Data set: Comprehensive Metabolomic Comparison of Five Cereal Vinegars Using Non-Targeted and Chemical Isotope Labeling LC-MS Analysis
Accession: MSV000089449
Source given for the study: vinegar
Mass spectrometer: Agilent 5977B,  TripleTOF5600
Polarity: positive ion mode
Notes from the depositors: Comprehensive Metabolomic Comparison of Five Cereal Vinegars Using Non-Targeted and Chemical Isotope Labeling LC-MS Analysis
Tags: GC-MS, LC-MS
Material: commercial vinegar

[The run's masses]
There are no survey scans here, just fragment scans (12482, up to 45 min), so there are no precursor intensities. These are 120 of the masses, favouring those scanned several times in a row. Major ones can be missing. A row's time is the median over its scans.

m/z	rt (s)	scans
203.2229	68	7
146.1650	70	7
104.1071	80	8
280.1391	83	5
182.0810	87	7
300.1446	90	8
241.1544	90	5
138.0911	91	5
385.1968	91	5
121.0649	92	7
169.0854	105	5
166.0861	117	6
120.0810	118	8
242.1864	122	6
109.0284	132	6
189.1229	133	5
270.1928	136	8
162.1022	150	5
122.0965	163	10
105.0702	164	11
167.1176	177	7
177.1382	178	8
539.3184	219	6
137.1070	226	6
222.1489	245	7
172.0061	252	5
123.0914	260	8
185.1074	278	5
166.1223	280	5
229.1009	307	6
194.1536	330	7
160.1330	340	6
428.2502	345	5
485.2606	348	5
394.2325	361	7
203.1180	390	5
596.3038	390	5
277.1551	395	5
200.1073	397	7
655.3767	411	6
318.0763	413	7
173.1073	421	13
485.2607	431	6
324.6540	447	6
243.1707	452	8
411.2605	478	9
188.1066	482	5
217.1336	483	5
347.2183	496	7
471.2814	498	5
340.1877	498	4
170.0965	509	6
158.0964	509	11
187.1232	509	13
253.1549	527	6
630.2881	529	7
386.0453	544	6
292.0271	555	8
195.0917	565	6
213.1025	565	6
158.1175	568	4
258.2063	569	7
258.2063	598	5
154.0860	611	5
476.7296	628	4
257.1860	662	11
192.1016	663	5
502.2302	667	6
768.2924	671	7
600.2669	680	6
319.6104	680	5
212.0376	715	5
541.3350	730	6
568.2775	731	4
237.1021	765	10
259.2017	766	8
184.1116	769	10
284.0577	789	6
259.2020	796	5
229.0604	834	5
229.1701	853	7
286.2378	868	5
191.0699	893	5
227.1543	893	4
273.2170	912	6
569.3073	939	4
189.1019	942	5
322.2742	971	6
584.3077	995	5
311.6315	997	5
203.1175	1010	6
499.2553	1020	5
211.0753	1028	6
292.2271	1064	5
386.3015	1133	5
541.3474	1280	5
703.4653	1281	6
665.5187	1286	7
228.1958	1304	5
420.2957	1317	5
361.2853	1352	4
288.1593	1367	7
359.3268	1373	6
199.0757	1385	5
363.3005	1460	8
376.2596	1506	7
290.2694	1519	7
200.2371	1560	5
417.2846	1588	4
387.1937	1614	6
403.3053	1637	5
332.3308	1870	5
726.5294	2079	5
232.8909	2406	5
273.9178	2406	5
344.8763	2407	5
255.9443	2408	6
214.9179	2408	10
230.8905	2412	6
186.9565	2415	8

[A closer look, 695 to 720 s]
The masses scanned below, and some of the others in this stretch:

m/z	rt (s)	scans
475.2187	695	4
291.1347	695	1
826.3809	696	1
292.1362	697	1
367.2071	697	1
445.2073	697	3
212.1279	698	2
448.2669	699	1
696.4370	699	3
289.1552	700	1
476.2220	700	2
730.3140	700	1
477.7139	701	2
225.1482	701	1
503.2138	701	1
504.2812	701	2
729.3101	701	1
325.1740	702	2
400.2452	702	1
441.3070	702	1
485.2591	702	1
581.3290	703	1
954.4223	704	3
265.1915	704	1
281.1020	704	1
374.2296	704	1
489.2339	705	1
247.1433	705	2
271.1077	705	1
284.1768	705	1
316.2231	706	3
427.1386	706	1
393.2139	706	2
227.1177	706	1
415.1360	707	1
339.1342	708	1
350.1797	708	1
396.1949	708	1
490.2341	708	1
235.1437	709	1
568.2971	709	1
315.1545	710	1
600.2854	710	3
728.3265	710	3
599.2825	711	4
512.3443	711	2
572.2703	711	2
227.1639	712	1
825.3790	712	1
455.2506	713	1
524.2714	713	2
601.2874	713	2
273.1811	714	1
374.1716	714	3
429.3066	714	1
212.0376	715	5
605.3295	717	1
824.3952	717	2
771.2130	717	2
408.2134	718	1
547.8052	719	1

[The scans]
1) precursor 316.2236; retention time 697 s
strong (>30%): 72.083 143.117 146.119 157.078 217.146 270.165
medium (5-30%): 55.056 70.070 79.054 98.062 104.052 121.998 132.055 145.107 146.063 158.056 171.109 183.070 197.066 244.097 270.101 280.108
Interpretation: Ion formula probably C15H30N3O4+. A better scan would help confirm this. Some main peaks are unassigned, so the spectrum may be mixed.

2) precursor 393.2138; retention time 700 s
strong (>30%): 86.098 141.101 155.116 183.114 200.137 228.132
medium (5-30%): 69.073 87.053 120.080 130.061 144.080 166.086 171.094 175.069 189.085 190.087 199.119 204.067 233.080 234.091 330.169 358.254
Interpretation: Ion formula probably C19H29N4O5+. A better scan would help confirm this.

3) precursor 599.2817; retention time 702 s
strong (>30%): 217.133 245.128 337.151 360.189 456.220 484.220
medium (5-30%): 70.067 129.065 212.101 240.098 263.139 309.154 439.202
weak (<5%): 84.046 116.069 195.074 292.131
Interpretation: C29H39N6O8+; most likely C29H38N6O8 as [M+H]+. No structure assigned. Class: Polypeptides.
Structure candidates for C29H38N6O8 [M+H]+, most likely first:
- NC(=O)CCC(NC(=O)C1CCC(=O)N1)C(=O)N1CCCC1C(=O)NC(Cc1ccccc1)C(=O)N1CCCC1C(=O)O (in silico): 18%
- other: 82%
Peak formulas, by exact mass:
- 484.220: C24H30N5O6+
- 360.189: C14H26N5O6+
- 337.151: C15H21N4O5+
- 263.139: C14H19N2O3+
- 245.128: C14H17N2O2+
- 240.098: C10H14N3O4+
- 129.065: C5H9N2O2+

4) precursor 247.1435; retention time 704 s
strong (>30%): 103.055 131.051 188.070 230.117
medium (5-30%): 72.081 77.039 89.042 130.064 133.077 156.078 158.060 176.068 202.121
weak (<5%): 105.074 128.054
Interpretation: Ion formula C14H19N2O2+; adduct and structure open.
Peak formulas, by exact mass:
- 230.117: C14H16NO2+ loss of NH3
- 188.070: C11H10NO2+ loss of C3H9N
- 158.060: C10H8NO+ loss of C4H11NO
- 133.077: C8H9N2+
- 103.055: C8H7+
- 77.039: C6H5+
- 72.081: C4H10N+

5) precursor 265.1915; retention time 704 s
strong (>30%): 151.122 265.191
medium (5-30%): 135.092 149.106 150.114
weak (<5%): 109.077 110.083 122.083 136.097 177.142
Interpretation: Ion formula C15H25N2O2+; adduct and structure open. Class: Carboxylic acids and derivatives.
Peak formulas, by exact mass:
- 265.191: C15H25N2O2+ precursor
- 151.122: C9H15N2+
- 135.092: C8H11N2+
- 109.077: C6H9N2+

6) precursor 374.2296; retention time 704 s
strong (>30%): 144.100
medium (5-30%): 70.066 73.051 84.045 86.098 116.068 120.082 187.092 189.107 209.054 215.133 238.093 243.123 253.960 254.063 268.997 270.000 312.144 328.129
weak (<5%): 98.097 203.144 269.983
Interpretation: Ion formula probably C20H33NNaO4+. This ion alone may not settle the call. Some main peaks are unassigned, so the spectrum may be mixed.

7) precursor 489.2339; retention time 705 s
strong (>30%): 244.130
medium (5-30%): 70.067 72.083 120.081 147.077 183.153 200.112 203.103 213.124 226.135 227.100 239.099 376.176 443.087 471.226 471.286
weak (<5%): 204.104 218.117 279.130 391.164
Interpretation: C24H33N4O7+; most likely C24H32N4O7 as [M+H]+. No structure assigned.
Structure candidates for C24H32N4O7 [M+H]+, most likely first:
- CC(=O)CCC(=O)NC(Cc1ccccc1)C(=O)N1CCCC1C(=O)NC(CCC(N)=O)C(=O)O (in silico): 8%
- CCC=CC(=O)NC(Cc1ccc(O)cc1)C(=O)N1CCCC1C(=O)NC(CCC(N)=O)C(=O)O (in silico): 4%
- other: 88%
Peak formulas, by exact mass:
- 471.226: C24H31N4O6+ loss of H2O
- 376.176: C20H26NO6+
- 279.130: C9H19N4O6+
- 244.130: C10H18N3O4+
- 239.099: C6H15N4O6+
- 227.100: C5H15N4O6+
- 226.135: C14H16N3+
- 218.117: C13H16NO2+
- 213.124: C10H17N2O3+
- 203.103: C8H15N2O4+
- 147.077: C5H11N2O3+
- 120.081: C8H10N+

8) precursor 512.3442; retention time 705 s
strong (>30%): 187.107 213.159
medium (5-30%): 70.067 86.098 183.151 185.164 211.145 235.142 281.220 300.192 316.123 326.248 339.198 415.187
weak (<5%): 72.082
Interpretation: C25H46N5O6+; most likely C25H45N5O6 as [M+H]+. No structure assigned. Class: Polypeptides.
Peak formulas, by exact mass:
- 339.198: C22H27O3+
- 326.248: C22H32NO+
- 300.192: C14H26N3O4+
- 281.220: C11H29N4O4+
- 235.142: C8H19N4O4+
- 211.145: C11H19N2O2+
- 183.151: C10H19N2O+
- 72.082: C4H10N+

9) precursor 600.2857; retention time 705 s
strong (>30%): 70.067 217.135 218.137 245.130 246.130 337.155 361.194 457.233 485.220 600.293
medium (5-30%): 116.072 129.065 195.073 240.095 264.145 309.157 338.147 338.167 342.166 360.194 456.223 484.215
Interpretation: C29H39N6O8+; most likely C29H38N6O8 as [M+H]+. No structure assigned. What was isolated is the M+1 isotope of that ion.

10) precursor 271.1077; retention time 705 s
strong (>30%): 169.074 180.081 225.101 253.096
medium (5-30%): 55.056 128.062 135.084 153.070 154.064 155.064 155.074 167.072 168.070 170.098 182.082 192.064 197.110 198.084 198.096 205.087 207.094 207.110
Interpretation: C15H15N2O3+; most likely C15H14N2O3 as [M+H]+. No structure assigned.
Peak formulas, by exact mass:
- 207.094: C14H11N2+ loss of CH2O2 + H2O
- 205.087: C12H13O3+ loss of C3H2N2
- 182.082: C9H12NO3+ loss of C6H3N
- 180.081: C13H10N+ loss of C2H5NO3
- 170.098: C12H12N+
- 169.074: C8H11NO3+•
- 167.072: C12H9N+•
- 155.074: C11H9N+•
- 153.070: C12H9+
- 128.062: C10H8+•

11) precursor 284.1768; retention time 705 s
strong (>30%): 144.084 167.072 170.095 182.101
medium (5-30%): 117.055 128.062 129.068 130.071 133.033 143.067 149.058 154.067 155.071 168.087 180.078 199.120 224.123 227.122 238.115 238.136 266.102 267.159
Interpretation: Ion formula probably C17H22N3O+. Some main peaks are unassigned, so the spectrum may be mixed.

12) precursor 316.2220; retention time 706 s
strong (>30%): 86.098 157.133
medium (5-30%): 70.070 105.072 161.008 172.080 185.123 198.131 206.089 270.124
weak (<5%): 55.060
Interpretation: C15H30N3O4+; most likely C15H29N3O4 as [M+H]+. No structure assigned. A better scan would help confirm this.
Structure candidates for C15H29N3O4 [M+H]+, most likely first:
- Ala-Ile-Ile, CCC(C)C(NC(=O)C(NC(=O)C(C)N)C(C)CC)C(=O)O: 6%
- Ala-Ile-Leu, CCC(C)C(NC(=O)C(C)N)C(=O)NC(CC(C)C)C(=O)O: 5%
- Ala-Leu-Ile, CCC(C)C(NC(=O)C(CC(C)C)NC(=O)C(C)N)C(=O)O: 4%
- Ala-Leu-Leu, CC(C)CC(NC(=O)C(CC(C)C)NC(=O)C(C)N)C(=O)O: 3%
- other: 82%
Peak formulas, by exact mass:
- 157.133: C8H17N2O+
- 86.098: C5H12N+

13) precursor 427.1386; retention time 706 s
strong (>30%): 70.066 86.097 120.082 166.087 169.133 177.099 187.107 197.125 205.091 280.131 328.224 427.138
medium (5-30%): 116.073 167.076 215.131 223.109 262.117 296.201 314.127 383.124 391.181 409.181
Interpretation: Fragments with one fitting formula: 120.082 C8H10N+, 86.097 C5H12N+, 70.066 C4H8N+. Possible markers: 120.082 (phenylalanine immonium), 86.097 (leucine or isoleucine immonium), 70.066 (proline immonium). No formula scored well. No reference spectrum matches.

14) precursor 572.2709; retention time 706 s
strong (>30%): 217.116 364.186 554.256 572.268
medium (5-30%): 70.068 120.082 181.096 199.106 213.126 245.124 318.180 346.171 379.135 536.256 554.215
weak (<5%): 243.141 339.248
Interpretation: Ion formula probably C28H38N5O8+.
Peak formulas, by exact mass:
- 572.268: C28H38N5O8+ precursor
- 346.171: C13H24N5O6+
- 245.124: C9H17N4O4+
- 120.082: C8H10N+

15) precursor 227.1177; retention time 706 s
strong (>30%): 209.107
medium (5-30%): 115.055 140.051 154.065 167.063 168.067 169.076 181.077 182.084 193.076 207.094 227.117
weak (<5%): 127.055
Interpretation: Ion formula C14H15N2O+; adduct and structure open.
Peak formulas, by exact mass:
- 227.117: C14H15N2O+ precursor
- 209.107: C14H13N2+ loss of H2O
- 193.076: C13H9N2+
- 181.077: C12H9N2+ loss of C2H6O
- 169.076: C11H9N2+ loss of C3H6O
- 154.065: C11H8N+ loss of C3H7NO
- 140.051: C10H6N+ loss of C4H9NO
- 127.055: C10H7+
- 115.055: C9H7+

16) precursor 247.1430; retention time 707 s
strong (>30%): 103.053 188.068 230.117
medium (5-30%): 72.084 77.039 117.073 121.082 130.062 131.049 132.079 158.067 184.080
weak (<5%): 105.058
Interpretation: Ion formula probably C14H19N2O2+.

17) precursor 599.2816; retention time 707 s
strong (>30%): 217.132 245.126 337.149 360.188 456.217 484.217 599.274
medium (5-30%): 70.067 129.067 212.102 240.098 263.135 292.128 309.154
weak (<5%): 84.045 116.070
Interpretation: C29H39N6O8+; most likely C29H38N6O8 as [M+H]+. No structure assigned. Class: Polypeptides.
Structure candidates for C29H38N6O8 [M+H]+, most likely first:
- NC(=O)CCC(NC(=O)C1CCC(=O)N1)C(=O)N1CCCC1C(=O)NC(Cc1ccccc1)C(=O)N1CCCC1C(=O)O (in silico): 18%
- other: 82%
Peak formulas, by exact mass:
- 484.217: C24H30N5O6+
- 360.188: C14H26N5O6+
- 337.149: C10H21N6O7+
- 263.135: C9H19N4O5+
- 245.126: C9H17N4O4+
- 240.098: C10H14N3O4+
- 129.067: C5H9N2O2+
- 116.070: C5H10NO2+
- 84.045: C4H6NO+

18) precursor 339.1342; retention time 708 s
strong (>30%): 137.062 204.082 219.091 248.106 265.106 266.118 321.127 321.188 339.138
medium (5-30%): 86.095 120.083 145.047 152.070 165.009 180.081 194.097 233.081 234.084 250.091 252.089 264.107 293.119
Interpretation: C19H19N2O4+; most likely C19H18N2O4 as [M+H]+. No structure assigned.

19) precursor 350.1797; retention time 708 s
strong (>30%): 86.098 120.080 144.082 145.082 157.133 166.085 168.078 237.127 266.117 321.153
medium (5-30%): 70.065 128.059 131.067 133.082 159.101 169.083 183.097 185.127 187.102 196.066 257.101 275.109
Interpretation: Fragments with one fitting formula: 144.082 C10H10N+, 70.065 C4H8N+. Possible markers: 70.065 (proline immonium). No formula scored well. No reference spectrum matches.

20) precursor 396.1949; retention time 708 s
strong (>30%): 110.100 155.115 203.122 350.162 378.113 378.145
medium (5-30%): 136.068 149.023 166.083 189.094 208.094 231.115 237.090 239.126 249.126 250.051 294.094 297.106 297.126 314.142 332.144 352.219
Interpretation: Ion formula probably C19H30N3O4S+.
Structure candidates for C19H29N3O4S [M+H]+, most likely first:
- Met-Val-Phe, CSCCC(N)C(=O)NC(C(=O)NC(Cc1ccccc1)C(=O)O)C(C)C: 18%
- Val-Met-Phe, CSCCC(NC(=O)C(N)C(C)C)C(=O)NC(Cc1ccccc1)C(=O)O: 15%
- CCCC(N)C(=O)NC(CCSC)C(=O)NC(Cc1ccccc1)C(=O)O (in silico): 3%
- other: 64%
Peak formulas, by exact mass:
- 332.144: C17H22N3O2S+
- 314.142: C15H24NO4S+ loss of C4H6N2
- 297.126: C14H21N2O3S+ loss of C5H9NO
- 297.106: C17H17N2OS+
- 294.094: C15H18O4S+•
- 239.126: C11H17N3O3+•
- 237.090: C8H17N2O4S+
- 231.115: C13H15N2O2+
- 203.122: C9H19N2OS+
- 166.083: C4H12N3O4+

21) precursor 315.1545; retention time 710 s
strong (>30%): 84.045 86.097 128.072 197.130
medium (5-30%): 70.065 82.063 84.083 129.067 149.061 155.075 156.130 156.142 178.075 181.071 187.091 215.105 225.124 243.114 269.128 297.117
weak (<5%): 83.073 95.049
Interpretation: Ion formula probably C14H23N2O6+.
Peak formulas, by exact mass:
- 269.128: C13H19NO5+•
- 243.114: C14H15N2O2+
- 225.124: C11H17N2O3+ loss of C3H6O3
- 215.105: C9H15N2O4+
- 197.130: C10H17N2O2+
- 181.071: C6H13O6+
- 178.075: C9H10N2O2+•
- 149.061: C9H9O2+
- 128.072: C6H10NO2+
- 95.049: C6H7O+
- 86.097: C5H12N+
- 84.045: C4H6NO+
- 70.065: C4H8N+

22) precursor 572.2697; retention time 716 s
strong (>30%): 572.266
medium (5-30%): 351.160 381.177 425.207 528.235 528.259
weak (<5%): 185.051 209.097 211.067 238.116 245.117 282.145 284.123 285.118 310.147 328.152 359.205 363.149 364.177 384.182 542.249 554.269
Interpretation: No formula scored well. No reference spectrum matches.

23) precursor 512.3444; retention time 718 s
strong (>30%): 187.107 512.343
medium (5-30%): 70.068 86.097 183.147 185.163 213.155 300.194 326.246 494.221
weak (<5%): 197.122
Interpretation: C25H46N5O6+; most likely C25H45N5O6 as [M+H]+. No structure assigned. Class: Polypeptides.
Peak formulas, by exact mass:
- 512.343: C25H46N5O6+ precursor
- 86.097: C5H12N+

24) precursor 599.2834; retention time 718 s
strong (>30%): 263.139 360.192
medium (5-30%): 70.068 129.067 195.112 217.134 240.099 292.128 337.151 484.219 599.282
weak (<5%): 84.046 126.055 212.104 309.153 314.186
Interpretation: Ion formula probably C29H39N6O8+.
Peak formulas, by exact mass:
- 599.282: C29H39N6O8+ precursor
- 484.219: C24H30N5O6+
- 360.192: C19H26N3O4+
- 337.151: C15H21N4O5+
- 314.186: C18H24N3O2+
- 263.139: C14H19N2O3+
- 240.099: C10H14N3O4+
- 217.134: C13H17N2O+
- 212.104: C9H14N3O3+
- 129.067: C5H9N2O2+
- 126.055: C6H8NO2+

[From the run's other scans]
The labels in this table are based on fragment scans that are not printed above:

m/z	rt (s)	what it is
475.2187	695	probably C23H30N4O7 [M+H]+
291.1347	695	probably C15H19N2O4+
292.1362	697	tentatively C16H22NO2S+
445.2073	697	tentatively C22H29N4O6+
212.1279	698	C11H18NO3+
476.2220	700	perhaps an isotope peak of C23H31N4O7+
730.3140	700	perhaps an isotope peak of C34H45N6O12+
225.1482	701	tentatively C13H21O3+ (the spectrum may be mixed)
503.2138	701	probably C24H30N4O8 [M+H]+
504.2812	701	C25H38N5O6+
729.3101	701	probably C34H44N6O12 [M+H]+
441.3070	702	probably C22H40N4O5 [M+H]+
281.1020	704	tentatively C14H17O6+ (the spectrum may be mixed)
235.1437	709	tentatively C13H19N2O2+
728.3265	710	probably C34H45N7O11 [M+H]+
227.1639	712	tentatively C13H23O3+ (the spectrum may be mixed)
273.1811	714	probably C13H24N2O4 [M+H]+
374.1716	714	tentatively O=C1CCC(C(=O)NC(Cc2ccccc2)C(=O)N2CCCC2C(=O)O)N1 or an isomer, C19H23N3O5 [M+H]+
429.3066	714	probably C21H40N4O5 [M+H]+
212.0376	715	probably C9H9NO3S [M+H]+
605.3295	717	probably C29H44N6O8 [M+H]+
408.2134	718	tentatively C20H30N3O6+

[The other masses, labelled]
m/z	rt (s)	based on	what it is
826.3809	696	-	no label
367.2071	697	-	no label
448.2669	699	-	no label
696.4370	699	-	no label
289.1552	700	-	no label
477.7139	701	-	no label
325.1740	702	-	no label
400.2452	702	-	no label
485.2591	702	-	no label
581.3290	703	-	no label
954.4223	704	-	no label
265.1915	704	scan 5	C15H25N2O2+
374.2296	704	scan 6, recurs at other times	tentatively C20H33NNaO4+ (the spectrum may be mixed) (perhaps background, or a peak's tail)
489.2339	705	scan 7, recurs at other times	probably C24H32N4O7 [M+H]+ (perhaps background, or a peak's tail)
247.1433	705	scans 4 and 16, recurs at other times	C14H19N2O2+ (perhaps background, or a peak's tail)
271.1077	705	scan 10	probably C15H14N2O3 [M+H]+
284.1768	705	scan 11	tentatively C17H22N3O+ (the spectrum may be mixed)
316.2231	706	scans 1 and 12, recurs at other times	probably C15H29N3O4 [M+H]+ (perhaps background, or a peak's tail)
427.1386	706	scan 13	no label
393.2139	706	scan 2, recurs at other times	tentatively C19H29N4O5+ (perhaps background, or a peak's tail)
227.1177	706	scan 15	C14H15N2O+
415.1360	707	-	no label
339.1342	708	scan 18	probably C19H18N2O4 [M+H]+
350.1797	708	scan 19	no label
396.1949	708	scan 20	tentatively C19H30N3O4S+
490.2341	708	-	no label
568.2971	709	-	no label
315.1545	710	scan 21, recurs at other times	tentatively C14H23N2O6+ (perhaps background, or a peak's tail)
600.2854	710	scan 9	perhaps an isotope peak of C29H39N6O8+
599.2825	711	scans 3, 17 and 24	probably C29H38N6O8 [M+H]+
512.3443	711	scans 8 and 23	probably C25H45N5O6 [M+H]+
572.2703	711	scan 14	tentatively C28H38N5O8+
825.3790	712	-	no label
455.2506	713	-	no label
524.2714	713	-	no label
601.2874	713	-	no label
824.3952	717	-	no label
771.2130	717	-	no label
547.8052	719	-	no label